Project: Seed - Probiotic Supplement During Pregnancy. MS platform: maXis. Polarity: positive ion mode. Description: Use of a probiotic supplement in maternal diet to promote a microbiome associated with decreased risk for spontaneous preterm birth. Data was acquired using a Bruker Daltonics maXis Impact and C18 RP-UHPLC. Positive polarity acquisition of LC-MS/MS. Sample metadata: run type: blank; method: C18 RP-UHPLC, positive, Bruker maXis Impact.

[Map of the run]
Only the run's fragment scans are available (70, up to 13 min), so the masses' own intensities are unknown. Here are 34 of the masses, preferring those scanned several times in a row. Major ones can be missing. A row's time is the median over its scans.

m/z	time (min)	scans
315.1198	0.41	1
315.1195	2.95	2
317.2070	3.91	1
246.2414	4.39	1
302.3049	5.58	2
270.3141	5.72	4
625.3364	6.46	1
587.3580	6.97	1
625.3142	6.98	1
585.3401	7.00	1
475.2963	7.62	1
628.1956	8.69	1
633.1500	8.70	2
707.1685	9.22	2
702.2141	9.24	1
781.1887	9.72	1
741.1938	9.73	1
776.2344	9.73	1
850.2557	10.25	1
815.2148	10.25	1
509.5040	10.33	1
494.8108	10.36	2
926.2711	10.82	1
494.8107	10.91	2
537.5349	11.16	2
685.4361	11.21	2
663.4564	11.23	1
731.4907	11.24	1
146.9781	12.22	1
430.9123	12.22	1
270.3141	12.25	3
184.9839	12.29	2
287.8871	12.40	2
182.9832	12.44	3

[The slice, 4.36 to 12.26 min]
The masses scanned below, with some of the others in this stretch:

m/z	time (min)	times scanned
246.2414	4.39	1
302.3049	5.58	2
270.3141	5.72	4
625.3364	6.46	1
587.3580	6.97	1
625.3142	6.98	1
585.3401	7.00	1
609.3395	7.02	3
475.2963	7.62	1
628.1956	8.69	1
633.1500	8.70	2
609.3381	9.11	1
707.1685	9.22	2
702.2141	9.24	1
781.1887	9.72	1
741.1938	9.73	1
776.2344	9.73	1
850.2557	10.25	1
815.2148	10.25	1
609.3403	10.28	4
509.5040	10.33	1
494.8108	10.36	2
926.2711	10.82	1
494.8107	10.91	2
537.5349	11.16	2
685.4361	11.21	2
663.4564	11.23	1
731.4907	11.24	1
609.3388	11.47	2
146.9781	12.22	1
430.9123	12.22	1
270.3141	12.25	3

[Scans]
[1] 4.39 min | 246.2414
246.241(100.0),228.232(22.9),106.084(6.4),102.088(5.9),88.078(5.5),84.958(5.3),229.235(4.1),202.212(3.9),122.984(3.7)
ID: Tentative composition C14H32NO2+. A better scan would help confirm this.

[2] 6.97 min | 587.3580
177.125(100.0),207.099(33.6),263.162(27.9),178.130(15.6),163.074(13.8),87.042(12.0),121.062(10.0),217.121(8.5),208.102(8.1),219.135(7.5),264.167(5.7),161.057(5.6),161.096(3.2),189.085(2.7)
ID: Tentative composition C34H51O8+. A better scan would help confirm this. Much of the strong signal is not assigned to this ion.

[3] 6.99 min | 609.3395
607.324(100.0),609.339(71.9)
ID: Tentative composition C34H50NaO8+. A better scan would help confirm this.

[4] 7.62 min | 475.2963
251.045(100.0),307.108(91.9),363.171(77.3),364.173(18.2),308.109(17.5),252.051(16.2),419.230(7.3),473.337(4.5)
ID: Tentatively bis(2,4-ditert-butylphenyl) hydrogen phosphate, CC(C)(C)c1ccc(OP(=O)(O)Oc2ccc(C(C)(C)C)cc2C(C)(C)C)c(C(C)(C)C)c1 (C28H43O4P, [M+H]+). Likely class: Organic phosphoric acids and derivatives.
Annotated peaks:
  251.045 C12H12O4P+
  307.108 C16H20O4P+
  363.171 C20H28O4P+
Structure candidates for C28H43O4P [M+H]+, most likely first:
  bis(2,4-ditert-butylphenyl) hydrogen phosphate, CC(C)(C)c1ccc(OP(=O)(O)Oc2ccc(C(C)(C)C)cc2C(C)(C)C)c(C(C)(C)C)c1 57%
  other 43%

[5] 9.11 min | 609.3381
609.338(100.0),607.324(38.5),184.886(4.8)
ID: Likely siloxane background ion. A better scan would help confirm this.

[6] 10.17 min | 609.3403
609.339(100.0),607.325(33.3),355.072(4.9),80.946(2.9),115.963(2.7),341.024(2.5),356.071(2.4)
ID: Tentative composition C34H50NaO8+. A better scan would help confirm this.

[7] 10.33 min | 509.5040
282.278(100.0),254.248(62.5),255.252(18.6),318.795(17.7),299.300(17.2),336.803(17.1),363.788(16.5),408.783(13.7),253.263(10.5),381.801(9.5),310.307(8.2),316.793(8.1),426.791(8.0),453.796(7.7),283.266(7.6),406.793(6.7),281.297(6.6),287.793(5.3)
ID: Formula candidates: C32H65N2O2+ 0.25.

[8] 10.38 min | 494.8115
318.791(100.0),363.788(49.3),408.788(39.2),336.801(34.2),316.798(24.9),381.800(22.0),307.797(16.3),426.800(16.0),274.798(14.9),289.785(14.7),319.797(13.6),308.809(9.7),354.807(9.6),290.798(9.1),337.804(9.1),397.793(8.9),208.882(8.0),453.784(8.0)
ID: Likely inorganic or metal-containing ion.

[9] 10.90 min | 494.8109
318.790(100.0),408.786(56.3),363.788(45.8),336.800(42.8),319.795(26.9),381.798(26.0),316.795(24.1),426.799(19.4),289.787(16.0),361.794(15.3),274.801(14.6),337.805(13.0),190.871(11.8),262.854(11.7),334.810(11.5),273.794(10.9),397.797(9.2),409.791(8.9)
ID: Likely inorganic or metal-containing ion.

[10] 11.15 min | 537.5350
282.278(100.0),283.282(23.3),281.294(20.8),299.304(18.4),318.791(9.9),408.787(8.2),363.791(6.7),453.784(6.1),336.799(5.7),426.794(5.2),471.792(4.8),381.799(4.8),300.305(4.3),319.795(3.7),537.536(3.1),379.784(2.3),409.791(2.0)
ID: [M+H]+ of C34H68N2O2; a weak lead is N-[2-(hexadecanoylamino)ethyl]hexadecanamide, CCCCCCCCCCCCCCCC(=O)NCCNC(=O)CCCCCCCCCCCCCCC or something close to it. Likely class: Fatty Acyls. A better scan would help confirm this.
Annotated peaks:
  281.294 C18H37N2+
  282.278 C18H36NO+
  299.304 C18H39N2O+
  537.536 C34H69N2O2+ precursor

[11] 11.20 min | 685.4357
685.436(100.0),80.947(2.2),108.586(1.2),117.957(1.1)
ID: Ion formula C42H63NaO4P+; adduct and structure open. Another ion of the same compound would help confirm this.

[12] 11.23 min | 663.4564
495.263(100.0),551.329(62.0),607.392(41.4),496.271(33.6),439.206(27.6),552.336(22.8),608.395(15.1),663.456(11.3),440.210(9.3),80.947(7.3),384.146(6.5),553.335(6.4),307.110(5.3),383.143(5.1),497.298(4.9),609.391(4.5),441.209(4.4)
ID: Putatively Tris(2,4-di-tert-butylphenyl)phosphate (C42H63O4P, [M+H]+): CC(C)(C)c1ccc(OP(=O)(Oc2ccc(C(C)(C)C)cc2C(C)(C)C)Oc2ccc(C(C)(C)C)cc2C(C)(C)C)c(C(C)(C)C)c1. Belongs to Organic acids and derivatives / Organic phosphoric acids and derivatives.
Annotated peaks:
  383.143 C22H24O4P+
  439.206 C26H32O4P+
  495.263 C30H40O4P+
  551.329 C34H48O4P+
  607.392 C38H56O4P+
  663.456 C42H64O4P+ precursor

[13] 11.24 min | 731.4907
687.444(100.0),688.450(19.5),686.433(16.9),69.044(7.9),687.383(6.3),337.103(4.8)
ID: Neutral losses: C2H7N to 686.433.

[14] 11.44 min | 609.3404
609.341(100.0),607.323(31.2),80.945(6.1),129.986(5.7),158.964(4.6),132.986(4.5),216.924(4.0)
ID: Tentative composition C34H50NaO8+. A better scan would help confirm this.

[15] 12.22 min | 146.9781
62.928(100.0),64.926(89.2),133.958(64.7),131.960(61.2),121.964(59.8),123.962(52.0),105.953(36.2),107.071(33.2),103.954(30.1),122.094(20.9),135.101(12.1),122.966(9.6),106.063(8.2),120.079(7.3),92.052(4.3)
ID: Likely inorganic or metal-containing ion.

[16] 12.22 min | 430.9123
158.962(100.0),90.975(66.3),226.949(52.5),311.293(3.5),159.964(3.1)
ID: Likely salt cluster ion.

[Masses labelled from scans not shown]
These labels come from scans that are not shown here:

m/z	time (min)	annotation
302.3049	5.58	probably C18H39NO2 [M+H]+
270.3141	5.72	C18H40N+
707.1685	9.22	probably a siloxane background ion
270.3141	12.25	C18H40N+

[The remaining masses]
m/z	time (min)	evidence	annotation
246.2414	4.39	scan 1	tentatively C14H32NO2+
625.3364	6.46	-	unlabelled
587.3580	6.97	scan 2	tentatively C34H51O8+ (the spectrum may be mixed)
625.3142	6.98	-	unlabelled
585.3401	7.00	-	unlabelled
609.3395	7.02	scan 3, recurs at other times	tentatively C34H50NaO8+ (perhaps background, or a peak's tail)
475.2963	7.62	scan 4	tentatively bis(2,4-ditert-butylphenyl) hydrogen phosphate, C28H43O4P [M+H]+, usually a lab contaminant
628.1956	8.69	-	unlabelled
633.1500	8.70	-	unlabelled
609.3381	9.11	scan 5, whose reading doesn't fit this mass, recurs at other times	unlabelled (perhaps background, or a peak's tail)
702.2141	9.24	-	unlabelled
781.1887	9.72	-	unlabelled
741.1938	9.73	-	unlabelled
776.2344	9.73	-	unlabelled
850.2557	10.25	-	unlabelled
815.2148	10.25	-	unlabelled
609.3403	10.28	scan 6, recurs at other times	tentatively C34H50NaO8+ (perhaps background, or a peak's tail)
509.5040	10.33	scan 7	unlabelled
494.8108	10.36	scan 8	probably an inorganic or metal-containing ion
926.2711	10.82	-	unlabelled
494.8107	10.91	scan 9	probably an inorganic or metal-containing ion
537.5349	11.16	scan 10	tentatively N-[2-(hexadecanoylamino)ethyl]hexadecanamide or an isomer, C34H68N2O2 [M+H]+, usually a lab contaminant
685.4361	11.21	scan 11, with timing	probably [M+Na]+ of the molecule that gives 663.4564 (putatively Tris(2,4-di-tert-butylphenyl)phosphate), usually a lab contaminant
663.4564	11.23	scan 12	putatively Tris(2,4-di-tert-butylphenyl)phosphate, C42H63O4P [M+H]+, usually a lab contaminant
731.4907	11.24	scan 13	unlabelled
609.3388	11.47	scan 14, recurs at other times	tentatively C34H50NaO8+ (perhaps background, or a peak's tail)
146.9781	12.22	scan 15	probably an inorganic or metal-containing ion
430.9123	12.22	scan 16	probably a salt cluster ion

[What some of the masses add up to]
- At 11.23 min, 2 masses probably come from one molecule, putatively Tris(2,4-di-tert-butylphenyl)phosphate (C42H63O4P), usually a lab contaminant: 663.4564 [M+H]+ and 685.4361 [M+Na]+.